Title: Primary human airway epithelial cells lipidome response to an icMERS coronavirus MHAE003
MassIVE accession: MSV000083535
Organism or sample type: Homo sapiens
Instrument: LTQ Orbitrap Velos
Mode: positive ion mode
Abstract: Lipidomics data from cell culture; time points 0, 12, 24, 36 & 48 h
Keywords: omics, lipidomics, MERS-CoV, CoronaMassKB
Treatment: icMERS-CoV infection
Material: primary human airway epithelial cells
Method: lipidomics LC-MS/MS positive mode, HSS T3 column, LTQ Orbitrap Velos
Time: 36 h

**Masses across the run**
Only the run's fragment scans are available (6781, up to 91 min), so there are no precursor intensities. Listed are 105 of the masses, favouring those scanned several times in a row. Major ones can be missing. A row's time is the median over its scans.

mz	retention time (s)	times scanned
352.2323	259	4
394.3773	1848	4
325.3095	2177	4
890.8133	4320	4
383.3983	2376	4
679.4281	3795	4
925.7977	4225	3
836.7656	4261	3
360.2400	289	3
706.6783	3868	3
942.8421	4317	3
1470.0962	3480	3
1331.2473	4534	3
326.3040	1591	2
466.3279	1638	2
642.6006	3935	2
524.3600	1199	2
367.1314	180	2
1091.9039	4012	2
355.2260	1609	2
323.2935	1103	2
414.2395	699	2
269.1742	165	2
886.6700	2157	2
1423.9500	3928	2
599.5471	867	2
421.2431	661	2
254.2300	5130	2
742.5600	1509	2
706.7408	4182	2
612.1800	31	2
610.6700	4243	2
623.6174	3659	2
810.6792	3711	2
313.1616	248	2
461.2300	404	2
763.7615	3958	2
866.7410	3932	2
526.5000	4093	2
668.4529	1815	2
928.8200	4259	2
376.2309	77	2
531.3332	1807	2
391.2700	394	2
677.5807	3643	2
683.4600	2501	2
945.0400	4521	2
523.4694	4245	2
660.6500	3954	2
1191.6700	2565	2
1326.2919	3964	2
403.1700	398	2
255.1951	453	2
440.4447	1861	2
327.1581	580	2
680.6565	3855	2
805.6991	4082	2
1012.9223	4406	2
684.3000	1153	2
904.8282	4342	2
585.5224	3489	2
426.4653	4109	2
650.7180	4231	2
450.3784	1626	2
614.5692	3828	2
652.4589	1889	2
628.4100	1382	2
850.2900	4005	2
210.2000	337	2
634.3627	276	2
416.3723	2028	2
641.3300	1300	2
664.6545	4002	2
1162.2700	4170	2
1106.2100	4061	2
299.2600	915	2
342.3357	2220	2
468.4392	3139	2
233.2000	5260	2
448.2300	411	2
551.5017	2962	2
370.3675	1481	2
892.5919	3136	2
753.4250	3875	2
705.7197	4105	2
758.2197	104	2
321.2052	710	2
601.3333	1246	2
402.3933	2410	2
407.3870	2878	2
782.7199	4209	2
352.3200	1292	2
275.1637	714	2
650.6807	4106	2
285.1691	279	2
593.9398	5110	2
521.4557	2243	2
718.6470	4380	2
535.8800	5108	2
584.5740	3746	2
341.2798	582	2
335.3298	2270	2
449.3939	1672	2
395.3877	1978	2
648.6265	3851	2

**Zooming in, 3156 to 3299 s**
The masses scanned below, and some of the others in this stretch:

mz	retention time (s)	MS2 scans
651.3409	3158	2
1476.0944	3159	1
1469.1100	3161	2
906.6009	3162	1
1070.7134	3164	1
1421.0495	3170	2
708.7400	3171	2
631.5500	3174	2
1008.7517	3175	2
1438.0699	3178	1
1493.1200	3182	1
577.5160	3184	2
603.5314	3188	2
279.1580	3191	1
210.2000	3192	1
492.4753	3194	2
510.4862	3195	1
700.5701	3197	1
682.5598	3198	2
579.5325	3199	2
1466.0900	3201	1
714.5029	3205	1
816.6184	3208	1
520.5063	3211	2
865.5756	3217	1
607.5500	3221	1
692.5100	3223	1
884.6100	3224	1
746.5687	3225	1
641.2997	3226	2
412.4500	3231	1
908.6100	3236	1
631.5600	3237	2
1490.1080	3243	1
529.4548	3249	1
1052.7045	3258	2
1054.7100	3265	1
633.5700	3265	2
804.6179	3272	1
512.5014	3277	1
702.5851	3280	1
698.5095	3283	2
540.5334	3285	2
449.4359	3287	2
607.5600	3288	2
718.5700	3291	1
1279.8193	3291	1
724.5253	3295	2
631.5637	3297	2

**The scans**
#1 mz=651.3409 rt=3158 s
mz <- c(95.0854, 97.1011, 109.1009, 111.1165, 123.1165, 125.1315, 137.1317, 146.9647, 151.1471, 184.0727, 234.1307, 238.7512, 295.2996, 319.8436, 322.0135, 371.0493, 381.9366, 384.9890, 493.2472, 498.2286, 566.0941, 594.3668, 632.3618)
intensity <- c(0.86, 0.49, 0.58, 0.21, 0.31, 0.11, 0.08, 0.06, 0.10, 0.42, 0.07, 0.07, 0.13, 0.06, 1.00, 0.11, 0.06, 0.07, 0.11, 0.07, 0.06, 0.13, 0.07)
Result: Fragments with one fitting formula: 151.1471 C11H19+, 137.1317 C10H17+, 125.1315 C9H17+, 123.1165 C9H15+, 111.1165 C8H15+, 109.1009 C8H13+, 97.1011 C7H13+, 95.0854 C7H11+.

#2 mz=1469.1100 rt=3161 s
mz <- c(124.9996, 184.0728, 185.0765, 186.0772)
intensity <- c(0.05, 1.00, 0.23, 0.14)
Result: Ion formula probably C80H160NO17P2+. Estimated probability 0.50.
Annotated peaks:
- 124.9996 = C2H6O4P+
- 184.0728 = C5H15NO4P+

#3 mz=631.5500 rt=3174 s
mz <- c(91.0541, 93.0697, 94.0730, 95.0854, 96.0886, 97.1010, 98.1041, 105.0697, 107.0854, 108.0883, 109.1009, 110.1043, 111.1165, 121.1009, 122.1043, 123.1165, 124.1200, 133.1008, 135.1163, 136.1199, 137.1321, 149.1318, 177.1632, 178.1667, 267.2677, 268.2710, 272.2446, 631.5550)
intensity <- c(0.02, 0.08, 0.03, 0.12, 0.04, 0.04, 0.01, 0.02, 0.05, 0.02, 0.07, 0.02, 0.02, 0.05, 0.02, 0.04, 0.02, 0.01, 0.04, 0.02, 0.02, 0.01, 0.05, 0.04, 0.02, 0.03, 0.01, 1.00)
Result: Fragments with one fitting formula: 149.1318 C11H17+, 137.1321 C10H17+, 135.1163 C10H15+, 133.1008 C10H13+, 123.1165 C9H15+, 121.1009 C9H13+, 111.1165 C8H15+, 109.1009 C8H13+, 107.0854 C8H11+, 105.0697 C8H9+, 97.1010 C7H13+, 95.0854 C7H11+, 93.0697 C7H9+, 91.0541 C7H7+. Commonly read as 91.0541 (benzyl or tropylium), though other structures fit.

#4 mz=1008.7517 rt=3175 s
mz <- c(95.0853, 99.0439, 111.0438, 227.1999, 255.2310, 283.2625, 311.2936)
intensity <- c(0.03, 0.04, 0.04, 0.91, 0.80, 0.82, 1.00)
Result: Ion formula probably C54H106NO15+. Estimated probability 0.51.
Annotated peaks:
- 99.0439 = C5H7O2+
- 111.0438 = C6H7O2+
- 227.1999 = C14H27O2+
- 255.2310 = C16H31O2+
- 283.2625 = C18H35O2+
- 311.2936 = C20H39O2+

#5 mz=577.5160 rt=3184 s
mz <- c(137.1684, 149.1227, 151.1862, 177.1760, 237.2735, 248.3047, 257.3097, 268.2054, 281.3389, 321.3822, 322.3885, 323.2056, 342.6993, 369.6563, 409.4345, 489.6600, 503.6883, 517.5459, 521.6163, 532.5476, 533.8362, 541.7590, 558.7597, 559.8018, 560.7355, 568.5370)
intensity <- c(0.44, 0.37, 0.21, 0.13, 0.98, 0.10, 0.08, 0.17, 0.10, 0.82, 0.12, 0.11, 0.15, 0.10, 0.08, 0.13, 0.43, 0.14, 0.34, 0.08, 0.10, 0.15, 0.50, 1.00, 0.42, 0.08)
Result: The ion is C37H69O4+. This scan alone may not settle the call.

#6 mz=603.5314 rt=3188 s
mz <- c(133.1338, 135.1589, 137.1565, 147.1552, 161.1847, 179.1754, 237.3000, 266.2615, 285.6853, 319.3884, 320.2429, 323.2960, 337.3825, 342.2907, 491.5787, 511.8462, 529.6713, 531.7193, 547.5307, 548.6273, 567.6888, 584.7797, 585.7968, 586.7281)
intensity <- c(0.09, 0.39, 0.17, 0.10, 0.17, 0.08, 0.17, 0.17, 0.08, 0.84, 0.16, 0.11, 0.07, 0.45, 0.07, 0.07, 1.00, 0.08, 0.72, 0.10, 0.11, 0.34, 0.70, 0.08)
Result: Ion formula probably C39H71O4+.

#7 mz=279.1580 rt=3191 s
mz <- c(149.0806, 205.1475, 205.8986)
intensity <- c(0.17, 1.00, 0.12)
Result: Ion formula probably C16H23O4+. Much of the strong signal is not assigned to this ion.

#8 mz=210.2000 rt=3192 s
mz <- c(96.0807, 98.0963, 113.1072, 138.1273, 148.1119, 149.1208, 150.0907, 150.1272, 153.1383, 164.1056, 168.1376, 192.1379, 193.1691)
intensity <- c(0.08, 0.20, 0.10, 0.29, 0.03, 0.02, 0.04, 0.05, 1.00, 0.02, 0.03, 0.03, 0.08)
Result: Unassigned.

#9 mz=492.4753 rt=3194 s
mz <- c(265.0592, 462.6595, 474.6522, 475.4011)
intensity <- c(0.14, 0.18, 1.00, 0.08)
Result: The ion is C32H62NO2+. This scan alone may not settle the call. Much of the strong signal is not assigned to this ion.

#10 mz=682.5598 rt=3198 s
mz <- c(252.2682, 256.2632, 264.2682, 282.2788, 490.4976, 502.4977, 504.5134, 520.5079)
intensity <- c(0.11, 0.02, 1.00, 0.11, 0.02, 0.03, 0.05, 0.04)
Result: Tentatively the lipid HexCer 34:1;O2 (C40H77NO8, [M+H-H2O]+). Estimated probability 0.60.
Annotated peaks:
- 252.2682 = C17H34N+
- 264.2682 = C18H34N+
- 282.2788 = C18H36NO+
- 504.5134 = C34H66NO+
- 520.5079 = C34H66NO2+

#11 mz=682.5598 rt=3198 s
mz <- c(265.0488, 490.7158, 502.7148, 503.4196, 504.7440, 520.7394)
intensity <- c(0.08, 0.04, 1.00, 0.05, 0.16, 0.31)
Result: Reads as inorganic or metal-containing ion. Estimated probability 0.80.

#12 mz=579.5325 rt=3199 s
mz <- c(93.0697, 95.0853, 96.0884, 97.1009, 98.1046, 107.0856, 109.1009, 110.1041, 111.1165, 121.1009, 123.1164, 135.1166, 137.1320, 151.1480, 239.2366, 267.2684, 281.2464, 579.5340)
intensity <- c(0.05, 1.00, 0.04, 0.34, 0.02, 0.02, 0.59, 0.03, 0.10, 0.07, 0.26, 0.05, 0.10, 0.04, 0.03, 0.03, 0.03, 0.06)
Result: Ion formula probably C37H71O4+.
Annotated peaks:
- 93.0697 = C7H9+
- 95.0853 = C7H11+
- 97.1009 = C7H13+
- 109.1009 = C8H13+
- 111.1165 = C8H15+
- 121.1009 = C9H13+
- 123.1164 = C9H15+
- 135.1166 = C10H15+
- 137.1320 = C10H17+
- 151.1480 = C11H19+
- 579.5340 = C37H71O4+ (precursor)

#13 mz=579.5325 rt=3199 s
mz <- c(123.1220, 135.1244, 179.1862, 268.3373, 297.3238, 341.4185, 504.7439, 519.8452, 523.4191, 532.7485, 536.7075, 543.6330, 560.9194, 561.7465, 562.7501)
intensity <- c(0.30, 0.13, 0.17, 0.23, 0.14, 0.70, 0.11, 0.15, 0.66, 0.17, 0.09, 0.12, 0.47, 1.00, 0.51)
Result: The ion is C37H71O4+. This scan alone may not settle the call.

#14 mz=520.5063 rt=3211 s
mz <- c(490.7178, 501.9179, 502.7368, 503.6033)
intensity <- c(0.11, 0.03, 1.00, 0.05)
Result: Ion formula probably C34H66NO2+. Much of the strong signal is not assigned to this ion.

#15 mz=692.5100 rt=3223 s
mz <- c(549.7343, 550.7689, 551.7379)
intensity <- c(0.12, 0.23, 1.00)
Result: Ion formula probably C40H70NO8+. This scan alone may not settle the call. Much of the strong signal is not assigned to this ion.

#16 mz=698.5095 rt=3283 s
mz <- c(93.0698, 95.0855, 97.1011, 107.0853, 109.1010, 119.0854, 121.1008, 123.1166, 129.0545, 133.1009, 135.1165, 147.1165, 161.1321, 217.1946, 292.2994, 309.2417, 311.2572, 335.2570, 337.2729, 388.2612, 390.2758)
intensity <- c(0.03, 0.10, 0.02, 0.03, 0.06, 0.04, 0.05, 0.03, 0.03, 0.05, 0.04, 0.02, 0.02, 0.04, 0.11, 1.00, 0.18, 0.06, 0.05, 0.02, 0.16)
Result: The ion is C39H73NO7P+. Estimated probability 1.00.
Annotated peaks:
- 95.0855 = C7H11+
- 109.1010 = C8H13+
- 121.1008 = C9H13+
- 133.1009 = C10H13+
- 135.1165 = C10H15+
- 217.1946 = C16H25+
- 292.2994 = C20H38N+
- 309.2417 = C19H33O3+
- 311.2572 = C19H35O3+
- 335.2570 = C21H35O3+
- 337.2729 = C21H37O3+
- 390.2758 = C20H41NO4P+

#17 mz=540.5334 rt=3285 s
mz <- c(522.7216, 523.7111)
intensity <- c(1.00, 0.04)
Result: Ion formula probably C34H70NO3+. Much of the strong signal is not assigned to this ion.

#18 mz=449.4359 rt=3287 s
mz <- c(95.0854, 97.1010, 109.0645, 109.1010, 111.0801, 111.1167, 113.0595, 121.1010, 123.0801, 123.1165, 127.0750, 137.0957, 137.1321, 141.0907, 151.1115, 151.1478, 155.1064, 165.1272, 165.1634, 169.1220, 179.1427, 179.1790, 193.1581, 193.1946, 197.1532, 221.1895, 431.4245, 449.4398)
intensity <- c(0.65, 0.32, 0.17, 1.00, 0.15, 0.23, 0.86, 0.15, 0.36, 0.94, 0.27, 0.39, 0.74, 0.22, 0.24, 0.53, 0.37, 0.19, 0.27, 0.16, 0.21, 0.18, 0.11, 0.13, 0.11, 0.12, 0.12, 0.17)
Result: Neutral losses: H2O to 431.4245. Ranked ion formulas (unconfirmed): C30H57O2+, score 0.79. Assuming C30H57O2+: assigned product ions: 431.4245 C30H55O+, 221.1895 C15H25O+, 197.1532 C12H21O2+, 193.1946 C14H25+, 193.1581 C13H21O+, 179.1790 C13H23+, 179.1427 C12H19O+, 169.1220 C10H17O2+, 165.1634 C12H21+, 165.1272 C11H17O+, 155.1064 C9H15O2+, 151.1478 C11H19+, 151.1115 C10H15O+, 141.0907 C8H13O2+, 137.1321 C10H17+, 137.0957 C9H13O+, 127.0750 C7H11O2+, 123.1165 C9H15+, 123.0801 C8H11O+, 121.1010 C9H13+, 113.0595 C6H9O2+, 111.1167 C8H15+, 111.0801 C7H11O+, 109.1010 C8H13+, 109.0645 C7H9O+, 97.1010 C7H13+, 95.0854 C7H11+.

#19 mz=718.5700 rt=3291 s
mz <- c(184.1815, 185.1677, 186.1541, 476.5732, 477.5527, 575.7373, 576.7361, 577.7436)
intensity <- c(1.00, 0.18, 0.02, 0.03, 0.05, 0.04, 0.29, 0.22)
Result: Ion formula probably C40H81NO7P+. This scan alone may not settle the call. Estimated probability 0.72.

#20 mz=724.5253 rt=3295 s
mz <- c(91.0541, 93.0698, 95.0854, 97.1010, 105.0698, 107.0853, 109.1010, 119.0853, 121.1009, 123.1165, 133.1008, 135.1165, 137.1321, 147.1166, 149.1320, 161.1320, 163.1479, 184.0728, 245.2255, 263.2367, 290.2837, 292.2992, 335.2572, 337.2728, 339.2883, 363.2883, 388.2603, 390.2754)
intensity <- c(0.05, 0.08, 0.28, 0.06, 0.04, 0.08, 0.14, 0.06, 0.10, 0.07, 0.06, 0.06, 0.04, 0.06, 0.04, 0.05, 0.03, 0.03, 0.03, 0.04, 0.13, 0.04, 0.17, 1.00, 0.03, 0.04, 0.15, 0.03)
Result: Tentatively the lipid PE O-36:5 (C41H74NO7P, [M+H]+). Estimated probability 0.55.
Annotated peaks:
- 91.0541 = C7H7+
- 93.0698 = C7H9+
- 95.0854 = C7H11+
- 97.1010 = C7H13+
- 107.0853 = C8H11+
- 109.1010 = C8H13+
- 119.0853 = C9H11+
- 121.1009 = C9H13+
- 123.1165 = C9H15+
- 133.1008 = C10H13+
- 135.1165 = C10H15+
- 147.1166 = C11H15+
- 161.1320 = C12H17+
- 290.2837 = C20H36N+
- 292.2992 = C20H38N+
- 335.2572 = C21H35O3+
- 337.2728 = C21H37O3+
- 363.2883 = C23H39O3+

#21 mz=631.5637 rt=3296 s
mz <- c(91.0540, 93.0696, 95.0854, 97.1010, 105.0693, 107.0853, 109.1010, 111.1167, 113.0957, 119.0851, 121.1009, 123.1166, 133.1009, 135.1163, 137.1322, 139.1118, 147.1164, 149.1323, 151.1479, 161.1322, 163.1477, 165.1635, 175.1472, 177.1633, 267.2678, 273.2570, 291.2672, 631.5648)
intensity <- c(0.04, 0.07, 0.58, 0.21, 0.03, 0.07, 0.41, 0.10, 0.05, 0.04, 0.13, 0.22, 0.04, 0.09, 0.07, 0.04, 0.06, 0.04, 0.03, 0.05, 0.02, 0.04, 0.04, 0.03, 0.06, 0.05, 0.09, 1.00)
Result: Ion formula probably C41H75O4+.
Annotated peaks:
- 91.0540 = C7H7+
- 93.0696 = C7H9+
- 95.0854 = C7H11+
- 97.1010 = C7H13+
- 105.0693 = C8H9+
- 107.0853 = C8H11+
- 109.1010 = C8H13+
- 111.1167 = C8H15+
- 113.0957 = C7H13O+
- 119.0851 = C9H11+
- 121.1009 = C9H13+
- 123.1166 = C9H15+
- 133.1009 = C10H13+
- 135.1163 = C10H15+
- 137.1322 = C10H17+
- 139.1118 = C9H15O+
- 147.1164 = C11H15+
- 149.1323 = C11H17+
- 151.1479 = C11H19+
- 161.1322 = C12H17+
- 163.1477 = C12H19+
- 165.1635 = C12H21+
- 175.1472 = C13H19+
- 177.1633 = C13H21+
- 267.2678 = C18H35O+
- 273.2570 = C20H33+
- 291.2672 = C20H35O+
- 631.5648 = C41H75O4+ (precursor)

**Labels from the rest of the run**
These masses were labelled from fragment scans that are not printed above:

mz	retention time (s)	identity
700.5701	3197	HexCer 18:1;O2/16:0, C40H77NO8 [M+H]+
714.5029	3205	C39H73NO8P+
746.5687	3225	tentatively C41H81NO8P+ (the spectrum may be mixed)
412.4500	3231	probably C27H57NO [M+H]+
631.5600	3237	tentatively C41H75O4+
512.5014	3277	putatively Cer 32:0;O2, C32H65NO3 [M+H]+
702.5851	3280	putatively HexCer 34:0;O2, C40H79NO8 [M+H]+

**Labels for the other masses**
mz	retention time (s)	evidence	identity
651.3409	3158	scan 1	no label
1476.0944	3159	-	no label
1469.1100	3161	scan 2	tentatively C80H160NO17P2+
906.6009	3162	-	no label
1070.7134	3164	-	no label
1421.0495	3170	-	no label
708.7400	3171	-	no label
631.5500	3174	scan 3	no label
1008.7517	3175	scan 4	tentatively C54H106NO15+
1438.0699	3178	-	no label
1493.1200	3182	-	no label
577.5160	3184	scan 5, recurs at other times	probably C37H69O4+ (perhaps background, or a peak's tail)
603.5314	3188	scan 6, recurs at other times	tentatively C39H71O4+ (perhaps background, or a peak's tail)
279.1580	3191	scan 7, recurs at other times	tentatively C16H23O4+ (the spectrum may be mixed) (perhaps background, or a peak's tail)
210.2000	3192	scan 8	no label
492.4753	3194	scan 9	probably C32H62NO2+ (the spectrum may be mixed)
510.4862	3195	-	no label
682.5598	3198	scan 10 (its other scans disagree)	tentatively HexCer 34:1;O2, C40H77NO8 [M+H-H2O]+
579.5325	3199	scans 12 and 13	tentatively C37H71O4+
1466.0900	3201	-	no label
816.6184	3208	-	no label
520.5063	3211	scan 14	tentatively C34H66NO2+ (the spectrum may be mixed)
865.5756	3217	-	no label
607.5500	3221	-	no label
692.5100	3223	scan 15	tentatively C40H70NO8+ (the spectrum may be mixed)
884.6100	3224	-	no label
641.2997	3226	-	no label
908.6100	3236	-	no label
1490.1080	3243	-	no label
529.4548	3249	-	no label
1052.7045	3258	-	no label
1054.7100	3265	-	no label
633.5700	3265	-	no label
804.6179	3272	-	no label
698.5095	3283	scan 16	C39H73NO7P+
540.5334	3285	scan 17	tentatively C34H70NO3+ (the spectrum may be mixed)
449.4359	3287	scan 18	no label
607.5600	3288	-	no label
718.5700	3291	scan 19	tentatively C40H81NO7P+
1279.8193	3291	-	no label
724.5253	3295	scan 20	tentatively PE O-36:5, C41H74NO7P [M+H]+
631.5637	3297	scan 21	tentatively C41H75O4+